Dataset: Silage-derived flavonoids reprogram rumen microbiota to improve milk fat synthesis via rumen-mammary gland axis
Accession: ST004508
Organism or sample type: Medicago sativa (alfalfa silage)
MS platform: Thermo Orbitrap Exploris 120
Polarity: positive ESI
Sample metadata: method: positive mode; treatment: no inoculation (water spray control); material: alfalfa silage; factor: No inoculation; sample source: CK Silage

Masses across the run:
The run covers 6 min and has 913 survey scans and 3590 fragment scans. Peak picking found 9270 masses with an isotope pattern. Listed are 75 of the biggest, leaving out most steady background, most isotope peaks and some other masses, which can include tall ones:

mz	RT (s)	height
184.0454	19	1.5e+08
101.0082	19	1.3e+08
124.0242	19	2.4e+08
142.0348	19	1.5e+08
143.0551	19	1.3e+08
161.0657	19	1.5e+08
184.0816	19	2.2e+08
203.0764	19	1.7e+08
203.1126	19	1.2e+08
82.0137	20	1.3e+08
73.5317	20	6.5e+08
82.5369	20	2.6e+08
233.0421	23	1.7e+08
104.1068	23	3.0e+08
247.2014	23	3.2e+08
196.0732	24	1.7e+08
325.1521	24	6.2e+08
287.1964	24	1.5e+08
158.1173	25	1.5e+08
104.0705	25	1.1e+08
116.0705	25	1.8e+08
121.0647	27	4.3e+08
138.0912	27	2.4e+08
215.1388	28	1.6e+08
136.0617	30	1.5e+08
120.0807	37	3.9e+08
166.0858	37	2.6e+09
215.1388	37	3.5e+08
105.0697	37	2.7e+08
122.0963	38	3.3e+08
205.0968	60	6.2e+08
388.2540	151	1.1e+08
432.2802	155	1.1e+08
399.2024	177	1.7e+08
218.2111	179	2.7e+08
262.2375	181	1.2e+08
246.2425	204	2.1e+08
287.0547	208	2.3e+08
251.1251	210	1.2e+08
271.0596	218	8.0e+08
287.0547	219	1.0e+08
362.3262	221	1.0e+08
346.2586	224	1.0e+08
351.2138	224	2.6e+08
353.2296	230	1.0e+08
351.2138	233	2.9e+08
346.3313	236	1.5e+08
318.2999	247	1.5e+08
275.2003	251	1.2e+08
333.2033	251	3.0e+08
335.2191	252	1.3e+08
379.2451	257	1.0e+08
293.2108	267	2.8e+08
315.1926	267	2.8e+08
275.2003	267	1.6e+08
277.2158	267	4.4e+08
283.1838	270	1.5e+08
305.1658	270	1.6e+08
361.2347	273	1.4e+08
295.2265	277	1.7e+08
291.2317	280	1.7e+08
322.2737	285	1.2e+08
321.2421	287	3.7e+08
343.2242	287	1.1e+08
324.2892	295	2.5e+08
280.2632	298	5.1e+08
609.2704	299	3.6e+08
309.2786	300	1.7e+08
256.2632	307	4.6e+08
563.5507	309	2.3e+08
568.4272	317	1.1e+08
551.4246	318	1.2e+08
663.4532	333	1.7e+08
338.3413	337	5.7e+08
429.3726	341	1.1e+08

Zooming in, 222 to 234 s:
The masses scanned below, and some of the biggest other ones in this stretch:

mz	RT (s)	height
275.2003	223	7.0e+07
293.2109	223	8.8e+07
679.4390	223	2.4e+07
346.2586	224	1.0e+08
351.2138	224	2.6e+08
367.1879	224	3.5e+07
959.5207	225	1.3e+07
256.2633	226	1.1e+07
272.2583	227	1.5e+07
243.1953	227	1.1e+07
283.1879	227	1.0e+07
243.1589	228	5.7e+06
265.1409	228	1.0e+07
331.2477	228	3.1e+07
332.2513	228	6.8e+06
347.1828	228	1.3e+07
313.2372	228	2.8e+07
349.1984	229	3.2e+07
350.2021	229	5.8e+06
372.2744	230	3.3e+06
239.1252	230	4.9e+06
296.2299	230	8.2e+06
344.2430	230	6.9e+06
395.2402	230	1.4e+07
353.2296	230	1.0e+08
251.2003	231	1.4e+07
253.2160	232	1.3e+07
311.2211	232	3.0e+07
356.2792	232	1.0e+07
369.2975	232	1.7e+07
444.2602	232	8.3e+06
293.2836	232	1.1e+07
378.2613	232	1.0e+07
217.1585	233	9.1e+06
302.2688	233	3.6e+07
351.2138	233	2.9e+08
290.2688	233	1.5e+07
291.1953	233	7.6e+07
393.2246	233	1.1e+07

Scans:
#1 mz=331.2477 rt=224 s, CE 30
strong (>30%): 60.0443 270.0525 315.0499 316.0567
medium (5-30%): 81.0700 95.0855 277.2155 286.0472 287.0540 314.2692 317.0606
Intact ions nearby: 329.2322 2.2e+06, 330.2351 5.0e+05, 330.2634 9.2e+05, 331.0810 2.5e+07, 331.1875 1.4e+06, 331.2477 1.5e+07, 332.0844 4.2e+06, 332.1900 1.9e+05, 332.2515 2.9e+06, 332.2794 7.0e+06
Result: Tentative composition C18H35O5+. This ion alone may not settle the call. The spectrum may be mixed.

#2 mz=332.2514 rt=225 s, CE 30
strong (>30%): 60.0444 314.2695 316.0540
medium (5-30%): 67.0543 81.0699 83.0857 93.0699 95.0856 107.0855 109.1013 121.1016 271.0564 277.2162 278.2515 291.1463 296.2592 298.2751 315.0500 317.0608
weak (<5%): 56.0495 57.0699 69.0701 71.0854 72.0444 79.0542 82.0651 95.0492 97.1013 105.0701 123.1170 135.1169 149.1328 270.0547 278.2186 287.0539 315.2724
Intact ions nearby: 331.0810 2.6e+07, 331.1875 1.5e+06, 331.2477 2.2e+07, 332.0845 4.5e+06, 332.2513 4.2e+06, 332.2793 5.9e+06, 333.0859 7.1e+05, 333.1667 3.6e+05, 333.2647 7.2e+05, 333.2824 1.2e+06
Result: Low-mass fragments fit 121.1016 C9H13+, 109.1013 C8H13+, 107.0855 C8H11+, 95.0856 C7H11+, 93.0699 C7H9+, 83.0857 C6H11+, 81.0699 C6H9+, 67.0543 C5H7+, 60.0444 C2H6NO+. No formula scored well. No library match. The spectrum may be mixed.

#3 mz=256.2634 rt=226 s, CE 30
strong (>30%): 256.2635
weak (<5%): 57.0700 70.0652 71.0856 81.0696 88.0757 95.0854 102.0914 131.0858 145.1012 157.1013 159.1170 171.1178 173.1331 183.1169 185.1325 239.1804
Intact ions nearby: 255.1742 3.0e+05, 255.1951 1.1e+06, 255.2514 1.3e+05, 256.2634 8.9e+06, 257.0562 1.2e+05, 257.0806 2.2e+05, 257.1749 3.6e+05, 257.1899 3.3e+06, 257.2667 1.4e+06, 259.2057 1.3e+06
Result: Tentatively 4-Dodecylmorpholine, CCCCCCCCCCCCN1CCOCC1 or a related isomer (C16H33NO, [M+H]+).

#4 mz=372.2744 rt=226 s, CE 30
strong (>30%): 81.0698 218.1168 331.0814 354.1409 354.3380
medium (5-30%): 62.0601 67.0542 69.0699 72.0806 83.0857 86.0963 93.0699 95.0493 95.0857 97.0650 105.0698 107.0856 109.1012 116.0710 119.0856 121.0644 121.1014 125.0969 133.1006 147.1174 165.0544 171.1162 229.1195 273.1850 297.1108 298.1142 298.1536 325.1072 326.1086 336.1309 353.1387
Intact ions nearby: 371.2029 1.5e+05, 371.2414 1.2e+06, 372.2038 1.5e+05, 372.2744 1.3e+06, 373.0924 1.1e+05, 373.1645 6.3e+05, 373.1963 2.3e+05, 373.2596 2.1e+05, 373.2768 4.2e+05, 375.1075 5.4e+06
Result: Tentative composition C20H38NO5+. Confidence 0.55.
Peaks: m/z 273.1850 C18H25O2+; m/z 171.1162 C13H15+; m/z 165.0544 C9H9O3+; m/z 147.1174 C11H15+; m/z 133.1006 C10H13+; m/z 125.0969 C8H13O+; m/z 121.1014 C9H13+; m/z 121.0644 C8H9O+; m/z 119.0856 C9H11+; m/z 116.0710 C5H10NO2+; m/z 109.1012 C8H13+; m/z 107.0856 C8H11+; m/z 105.0698 C8H9+; m/z 97.0650 C6H9O+; m/z 95.0857 C7H11+; m/z 95.0493 C6H7O+; m/z 93.0699 C7H9+; m/z 86.0963 C5H12N+; m/z 83.0857 C6H11+; m/z 81.0698 C6H9+; m/z 72.0806 C4H10N+; m/z 69.0699 C5H9+; m/z 67.0542 C5H7+; m/z 62.0601 C2H8NO+

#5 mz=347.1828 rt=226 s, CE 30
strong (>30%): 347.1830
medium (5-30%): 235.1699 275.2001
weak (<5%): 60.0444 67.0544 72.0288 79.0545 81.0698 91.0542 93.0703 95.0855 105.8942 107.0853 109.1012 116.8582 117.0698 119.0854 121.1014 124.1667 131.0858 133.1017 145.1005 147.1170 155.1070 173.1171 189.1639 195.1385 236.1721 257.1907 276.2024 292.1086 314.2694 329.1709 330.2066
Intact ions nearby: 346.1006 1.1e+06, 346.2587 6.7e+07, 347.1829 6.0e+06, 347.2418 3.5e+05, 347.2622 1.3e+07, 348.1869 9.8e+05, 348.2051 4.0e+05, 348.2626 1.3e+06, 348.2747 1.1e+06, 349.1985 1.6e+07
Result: C18H28NaO5+; most likely C18H28O5 as [M+Na]+. No structure assigned. A better scan would help confirm this. Confidence 0.91. The spectrum may be mixed.
Peaks: m/z 347.1830 C18H28NaO5+ (precursor); m/z 235.1699 C15H23O2+; m/z 195.1385 C12H19O2+; m/z 189.1639 C14H21+; m/z 173.1171 C9H17O3+; m/z 155.1070 C9H15O2+; m/z 147.1170 C11H15+; m/z 145.1005 C11H13+; m/z 133.1017 C10H13+; m/z 131.0858 C10H11+; m/z 121.1014 C9H13+; m/z 119.0854 C9H11+; m/z 117.0698 C9H9+; m/z 109.1012 C8H13+; m/z 107.0853 C8H11+; m/z 95.0855 C7H11+; m/z 93.0703 C7H9+; m/z 91.0542 C7H7+; m/z 81.0698 C6H9+; m/z 79.0545 C6H7+; m/z 67.0544 C5H7+

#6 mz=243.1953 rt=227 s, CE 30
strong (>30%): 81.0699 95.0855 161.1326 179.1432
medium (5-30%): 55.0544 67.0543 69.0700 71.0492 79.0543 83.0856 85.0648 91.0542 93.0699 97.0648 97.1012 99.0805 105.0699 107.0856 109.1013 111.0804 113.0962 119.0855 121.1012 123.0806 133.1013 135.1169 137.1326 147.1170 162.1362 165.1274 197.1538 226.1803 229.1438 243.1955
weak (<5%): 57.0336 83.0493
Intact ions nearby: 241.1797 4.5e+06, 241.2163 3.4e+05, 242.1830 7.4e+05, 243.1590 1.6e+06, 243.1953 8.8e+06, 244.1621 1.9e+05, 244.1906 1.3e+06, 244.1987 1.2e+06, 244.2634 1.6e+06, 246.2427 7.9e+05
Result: A weak lead: FA 12:1;O ethyl ester, C14H26O3, [M+H]+. Confidence 0.65.
Peaks: m/z 243.1955 C14H27O3+ (precursor); m/z 197.1538 C12H21O2+ (loss of C2H6O); m/z 179.1432 C12H19O+; m/z 165.1274 C11H17O+; m/z 161.1326 C12H17+; m/z 147.1170 C11H15+; m/z 137.1326 C10H17+; m/z 133.1013 C10H13+; m/z 123.0806 C8H11O+; m/z 121.1012 C9H13+; m/z 119.0855 C9H11+; m/z 113.0962 C7H13O+; m/z 111.0804 C7H11O+; m/z 109.1013 C8H13+; m/z 107.0856 C8H11+; m/z 105.0699 C8H9+; m/z 99.0805 C6H11O+; m/z 97.1012 C7H13+; m/z 97.0648 C6H9O+; m/z 95.0855 C7H11+; m/z 93.0699 C7H9+; m/z 91.0542 C7H7+; m/z 85.0648 C5H9O+; m/z 83.0856 C6H11+; m/z 83.0493 C5H7O+; m/z 81.0699 C6H9+; m/z 79.0543 C6H7+; m/z 71.0492 C4H7O+; m/z 69.0700 C5H9+; m/z 67.0543 C5H7+; m/z 57.0336 C3H5O+; m/z 55.0544 C4H7+

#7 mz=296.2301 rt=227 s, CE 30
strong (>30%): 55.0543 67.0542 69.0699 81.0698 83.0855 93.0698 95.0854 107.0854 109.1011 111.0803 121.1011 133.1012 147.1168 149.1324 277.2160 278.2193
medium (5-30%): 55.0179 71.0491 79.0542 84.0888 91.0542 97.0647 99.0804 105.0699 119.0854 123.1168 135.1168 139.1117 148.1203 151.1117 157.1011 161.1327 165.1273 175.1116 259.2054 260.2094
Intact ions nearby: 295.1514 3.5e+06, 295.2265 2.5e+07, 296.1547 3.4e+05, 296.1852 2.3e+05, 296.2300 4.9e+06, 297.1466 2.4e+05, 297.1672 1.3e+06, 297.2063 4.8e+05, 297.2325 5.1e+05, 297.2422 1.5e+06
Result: The ion is C18H31O3+. What was isolated is the M+1 isotope of that ion. Confidence 0.98.

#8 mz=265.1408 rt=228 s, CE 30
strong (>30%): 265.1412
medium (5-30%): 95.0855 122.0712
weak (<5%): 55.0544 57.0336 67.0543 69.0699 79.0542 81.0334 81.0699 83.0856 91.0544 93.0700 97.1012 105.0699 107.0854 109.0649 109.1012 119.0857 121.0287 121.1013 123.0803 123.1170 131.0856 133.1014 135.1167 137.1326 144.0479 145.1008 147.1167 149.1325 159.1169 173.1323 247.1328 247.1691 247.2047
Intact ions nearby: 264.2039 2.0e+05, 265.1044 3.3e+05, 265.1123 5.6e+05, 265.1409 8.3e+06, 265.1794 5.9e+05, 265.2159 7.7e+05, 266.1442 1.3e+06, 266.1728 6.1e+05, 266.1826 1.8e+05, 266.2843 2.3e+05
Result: C13H22NaO4+; most likely C13H22O4 as [M+Na]+. No structure assigned. Confidence 0.82.
Peaks: m/z 265.1412 C13H22NaO4+ (precursor); m/z 173.1323 C13H17+; m/z 159.1169 C12H15+; m/z 149.1325 C11H17+; m/z 147.1167 C11H15+; m/z 145.1008 C11H13+; m/z 137.1326 C10H17+; m/z 135.1167 C10H15+; m/z 133.1014 C10H13+; m/z 131.0856 C10H11+; m/z 123.1170 C9H15+; m/z 123.0803 C8H11O+; m/z 121.1013 C9H13+; m/z 121.0287 C7H5O2+; m/z 119.0857 C9H11+; m/z 109.1012 C8H13+; m/z 109.0649 C7H9O+; m/z 107.0854 C8H11+; m/z 105.0699 C8H9+; m/z 97.1012 C7H13+; m/z 95.0855 C7H11+; m/z 93.0700 C7H9+; m/z 91.0544 C7H7+; m/z 83.0856 C6H11+; m/z 81.0699 C6H9+; m/z 81.0334 C5H5O+; m/z 79.0542 C6H7+; m/z 69.0699 C5H9+; m/z 67.0543 C5H7+; m/z 57.0336 C3H5O+; m/z 55.0544 C4H7+

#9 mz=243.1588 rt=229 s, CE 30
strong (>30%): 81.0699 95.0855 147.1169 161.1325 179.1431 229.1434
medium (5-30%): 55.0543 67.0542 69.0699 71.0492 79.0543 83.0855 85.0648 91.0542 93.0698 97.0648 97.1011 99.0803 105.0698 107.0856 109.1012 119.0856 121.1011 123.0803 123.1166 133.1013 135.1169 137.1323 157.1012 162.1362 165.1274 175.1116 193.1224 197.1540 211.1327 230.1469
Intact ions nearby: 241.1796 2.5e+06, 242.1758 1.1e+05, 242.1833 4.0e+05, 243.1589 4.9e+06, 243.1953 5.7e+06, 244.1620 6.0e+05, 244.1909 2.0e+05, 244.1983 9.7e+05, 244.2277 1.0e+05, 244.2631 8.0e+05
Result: Appears at about the same time as scan 8, and the two masses fit one molecule, C13H22O4, as [M+Na]+ there and [M+H]+ here. That would make the ion C13H23O4+.
Peaks: m/z 229.1434 C12H21O4+ (loss of CH2); m/z 211.1327 C12H19O3+ (loss of CH4O); m/z 197.1540 C12H21O2+ (loss of CH2O2); m/z 193.1224 C12H17O2+; m/z 179.1431 C12H19O+ (loss of CH2O2 + H2O); m/z 175.1116 C12H15O+; m/z 165.1274 C11H17O+ (loss of C2H6O3); m/z 161.1325 C12H17+; m/z 157.1012 C12H13+; m/z 147.1169 C11H15+; m/z 137.1323 C10H17+; m/z 135.1169 C10H15+; m/z 133.1013 C10H13+; m/z 123.1166 C9H15+; m/z 123.0803 C8H11O+; m/z 121.1011 C9H13+; m/z 119.0856 C9H11+; m/z 109.1012 C8H13+; m/z 107.0856 C8H11+; m/z 105.0698 C8H9+; m/z 99.0803 C6H11O+; m/z 97.1011 C7H13+; m/z 97.0648 C6H9O+; m/z 95.0855 C7H11+; m/z 93.0698 C7H9+; m/z 91.0542 C7H7+; m/z 85.0648 C5H9O+; m/z 83.0855 C6H11+; m/z 81.0699 C6H9+; m/z 79.0543 C6H7+; m/z 71.0492 C4H7O+; m/z 69.0699 C5H9+; m/z 67.0542 C5H7+; m/z 55.0543 C4H7+

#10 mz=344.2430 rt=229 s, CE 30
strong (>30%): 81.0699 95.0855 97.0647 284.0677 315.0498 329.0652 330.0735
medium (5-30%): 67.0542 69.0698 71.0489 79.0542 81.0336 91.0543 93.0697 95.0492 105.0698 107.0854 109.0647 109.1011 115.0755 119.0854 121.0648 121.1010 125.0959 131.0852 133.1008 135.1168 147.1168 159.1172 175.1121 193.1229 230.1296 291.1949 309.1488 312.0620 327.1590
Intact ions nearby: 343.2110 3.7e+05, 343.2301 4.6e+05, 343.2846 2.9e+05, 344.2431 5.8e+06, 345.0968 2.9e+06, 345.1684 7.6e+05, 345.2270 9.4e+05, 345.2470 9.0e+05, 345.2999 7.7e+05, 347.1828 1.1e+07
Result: Tentative composition C18H34NO5+. This spectrum alone may not be enough to confirm it. Confidence 0.75.
Peaks: m/z 291.1949 C18H27O3+ (loss of 2 H2O + NH3); m/z 230.1296 C15H18O2+•; m/z 175.1121 C12H15O+; m/z 159.1172 C12H15+; m/z 147.1168 C11H15+; m/z 135.1168 C10H15+; m/z 133.1008 C10H13+; m/z 131.0852 C10H11+; m/z 125.0959 C8H13O+; m/z 121.1010 C9H13+; m/z 121.0648 C8H9O+; m/z 119.0854 C9H11+; m/z 115.0755 C6H11O2+; m/z 109.1011 C8H13+; m/z 109.0647 C7H9O+; m/z 107.0854 C8H11+; m/z 105.0698 C8H9+; m/z 97.0647 C6H9O+; m/z 95.0855 C7H11+; m/z 95.0492 C6H7O+; m/z 93.0697 C7H9+; m/z 91.0543 C7H7+; m/z 81.0699 C6H9+; m/z 81.0336 C5H5O+; m/z 79.0542 C6H7+; m/z 71.0489 C4H7O+; m/z 69.0698 C5H9+; m/z 67.0542 C5H7+

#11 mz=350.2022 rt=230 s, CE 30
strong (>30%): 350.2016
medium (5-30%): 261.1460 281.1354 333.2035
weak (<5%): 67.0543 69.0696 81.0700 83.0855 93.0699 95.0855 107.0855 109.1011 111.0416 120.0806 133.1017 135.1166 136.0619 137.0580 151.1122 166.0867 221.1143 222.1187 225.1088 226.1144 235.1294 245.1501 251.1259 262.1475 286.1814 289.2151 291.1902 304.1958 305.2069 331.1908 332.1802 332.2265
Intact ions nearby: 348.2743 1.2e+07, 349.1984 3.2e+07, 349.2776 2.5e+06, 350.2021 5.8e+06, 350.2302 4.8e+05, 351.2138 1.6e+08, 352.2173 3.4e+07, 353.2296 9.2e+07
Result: Tentative composition C18H30NaO5+. What was isolated is the M+1 isotope of that ion.

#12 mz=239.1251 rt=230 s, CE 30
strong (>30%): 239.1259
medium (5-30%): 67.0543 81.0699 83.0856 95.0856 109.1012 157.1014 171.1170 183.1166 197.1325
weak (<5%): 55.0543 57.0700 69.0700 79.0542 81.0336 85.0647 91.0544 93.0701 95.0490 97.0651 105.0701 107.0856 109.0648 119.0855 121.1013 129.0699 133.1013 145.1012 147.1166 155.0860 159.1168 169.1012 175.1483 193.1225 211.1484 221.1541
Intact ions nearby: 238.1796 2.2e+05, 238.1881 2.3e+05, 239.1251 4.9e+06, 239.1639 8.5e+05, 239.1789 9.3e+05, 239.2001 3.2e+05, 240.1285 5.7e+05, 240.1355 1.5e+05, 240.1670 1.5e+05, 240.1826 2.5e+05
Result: C11H20NaO4+; most likely C11H20O4 as [M+Na]+. No structure assigned. Confidence 0.72.
Peaks: m/z 239.1259 C11H20NaO4+ (precursor); m/z 147.1166 C11H15+; m/z 145.1012 C11H13+; m/z 133.1013 C10H13+; m/z 129.0699 C10H9+; m/z 121.1013 C9H13+; m/z 119.0855 C9H11+; m/z 109.1012 C8H13+; m/z 109.0648 C7H9O+; m/z 107.0856 C8H11+; m/z 105.0701 C8H9+; m/z 97.0651 C6H9O+; m/z 95.0856 C7H11+; m/z 95.0490 C6H7O+; m/z 93.0701 C7H9+; m/z 91.0544 C7H7+; m/z 85.0647 C5H9O+; m/z 83.0856 C6H11+; m/z 81.0699 C6H9+; m/z 81.0336 C5H5O+; m/z 79.0542 C6H7+; m/z 69.0700 C5H9+; m/z 67.0543 C5H7+; m/z 57.0700 C4H9+; m/z 55.0543 C4H7+

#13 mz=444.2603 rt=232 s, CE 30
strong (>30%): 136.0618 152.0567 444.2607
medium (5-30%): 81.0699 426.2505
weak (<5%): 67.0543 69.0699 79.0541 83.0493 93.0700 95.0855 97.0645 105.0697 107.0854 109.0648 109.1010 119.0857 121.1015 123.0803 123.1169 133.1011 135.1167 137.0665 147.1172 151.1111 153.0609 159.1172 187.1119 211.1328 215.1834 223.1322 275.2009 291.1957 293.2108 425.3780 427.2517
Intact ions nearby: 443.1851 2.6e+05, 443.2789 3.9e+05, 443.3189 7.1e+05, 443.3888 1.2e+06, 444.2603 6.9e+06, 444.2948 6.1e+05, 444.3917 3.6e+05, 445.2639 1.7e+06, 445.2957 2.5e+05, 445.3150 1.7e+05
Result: Mass differences fit H2O to 426.2505. Tentative formulas, best first: C23H34N5O4+, score 0.86. The first would be C23H33N5O4 as [M+H]+. Under C23H34N5O4+: assigned product ions: 426.2505 C23H32N5O3+, 152.0567 C5H6N5O+, 136.0618 C5H6N5+, 133.1011 C10H13+, 109.0648 C7H9O+, 95.0855 C7H11+, 81.0699 C6H9+. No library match.

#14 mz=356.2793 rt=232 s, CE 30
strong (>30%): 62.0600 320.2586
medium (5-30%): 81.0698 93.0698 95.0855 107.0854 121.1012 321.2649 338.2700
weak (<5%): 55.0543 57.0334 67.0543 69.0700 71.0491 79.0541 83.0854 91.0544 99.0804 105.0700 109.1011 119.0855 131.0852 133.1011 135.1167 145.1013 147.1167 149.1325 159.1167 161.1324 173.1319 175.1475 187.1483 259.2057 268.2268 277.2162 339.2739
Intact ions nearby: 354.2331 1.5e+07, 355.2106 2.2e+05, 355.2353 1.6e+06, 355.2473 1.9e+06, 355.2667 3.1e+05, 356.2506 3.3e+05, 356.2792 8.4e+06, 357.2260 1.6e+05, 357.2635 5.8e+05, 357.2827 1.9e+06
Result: A weak lead: NAE 18:2;O2, C20H37NO4, [M+H]+. Confidence 0.79.
Peaks: m/z 338.2700 C20H36NO3+ (loss of H2O); m/z 320.2586 C20H34NO2+ (loss of 2 H2O); m/z 268.2268 C16H30NO2+ (loss of C4H8O2); m/z 259.2057 C18H27O+; m/z 147.1167 C11H15+; m/z 135.1167 C10H15+; m/z 133.1011 C10H13+; m/z 121.1012 C9H13+; m/z 119.0855 C9H11+; m/z 109.1011 C8H13+; m/z 107.0854 C8H11+; m/z 95.0855 C7H11+; m/z 93.0698 C7H9+; m/z 81.0698 C6H9+; m/z 67.0543 C5H7+; m/z 62.0600 C2H8NO+

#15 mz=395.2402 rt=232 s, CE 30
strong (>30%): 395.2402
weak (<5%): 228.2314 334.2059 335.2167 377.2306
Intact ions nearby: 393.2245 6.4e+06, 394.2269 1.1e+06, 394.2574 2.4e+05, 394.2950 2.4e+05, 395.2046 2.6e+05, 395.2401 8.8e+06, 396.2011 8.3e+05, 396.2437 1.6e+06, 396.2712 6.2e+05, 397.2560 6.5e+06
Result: Tentative composition C20H36NaO6+.

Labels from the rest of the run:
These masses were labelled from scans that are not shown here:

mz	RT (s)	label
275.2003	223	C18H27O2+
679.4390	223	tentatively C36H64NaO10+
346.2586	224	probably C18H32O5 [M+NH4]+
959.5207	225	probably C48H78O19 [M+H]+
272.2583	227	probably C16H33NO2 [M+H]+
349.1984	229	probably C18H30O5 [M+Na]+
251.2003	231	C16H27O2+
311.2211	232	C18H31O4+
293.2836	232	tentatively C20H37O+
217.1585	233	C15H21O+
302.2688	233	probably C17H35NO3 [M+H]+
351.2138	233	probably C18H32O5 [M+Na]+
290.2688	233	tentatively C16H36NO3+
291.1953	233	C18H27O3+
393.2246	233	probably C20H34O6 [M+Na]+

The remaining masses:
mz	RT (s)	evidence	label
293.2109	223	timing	probably [M+H-2H2O]+ of the molecule that gives 346.2586 (C18H32O5)
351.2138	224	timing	probably [M+Na]+ of the molecule that gives 346.2586 (C18H32O5)
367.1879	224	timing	probably [M+K]+ of the molecule that gives 346.2586 (C18H32O5)
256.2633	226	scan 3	tentatively 4-Dodecylmorpholine or an isomer, C16H33NO [M+H]+, usually a lab contaminant
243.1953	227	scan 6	tentatively FA 12:1;O ethyl ester, C14H26O3 [M+H]+
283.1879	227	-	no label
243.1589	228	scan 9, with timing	probably [M+H]+ of the molecule that gives 265.1409 (C13H22O4)
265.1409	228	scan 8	probably C13H22O4 [M+Na]+
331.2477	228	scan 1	tentatively C18H35O5+ (the spectrum may be mixed)
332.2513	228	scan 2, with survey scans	probably an isotope peak of 331.2477
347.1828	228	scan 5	probably C18H28O5 [M+Na]+ (the spectrum may be mixed)
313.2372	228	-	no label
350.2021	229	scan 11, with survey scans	probably an isotope peak of 349.1984
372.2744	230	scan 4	tentatively C20H38NO5+
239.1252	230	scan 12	probably C11H20O4 [M+Na]+
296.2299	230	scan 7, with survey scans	probably an isotope peak of 295.2265
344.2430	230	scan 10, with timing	probably [M+NH4]+ of the molecule that gives 349.1984 (C18H30O5)
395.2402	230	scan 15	tentatively C20H36NaO6+
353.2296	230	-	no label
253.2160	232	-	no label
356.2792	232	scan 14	tentatively NAE 18:2;O2, C20H37NO4 [M+H]+
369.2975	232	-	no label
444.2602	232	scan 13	no label
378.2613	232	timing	probably [M+Na]+ of the molecule that gives 356.2792 (tentatively NAE 18:2;O2)

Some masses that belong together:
- At 224 s, 4 masses probably come from one molecule, C18H32O5: 346.2586 [M+NH4]+, 351.2138 [M+Na]+, 367.1879 [M+K]+ and 293.2109 [M+H-2H2O]+.
- At 228 s, 2 masses probably come from one molecule, C13H22O4: 265.1409 [M+Na]+ and 243.1589 [M+H]+.
- At 229 s, 2 masses probably come from one molecule, C18H30O5: 349.1984 [M+Na]+ and 344.2430 [M+NH4]+.
- At 232 s, 2 masses probably come from one molecule, tentatively NAE 18:2;O2 (C20H37NO4): 356.2792 [M+H]+ and 378.2613 [M+Na]+.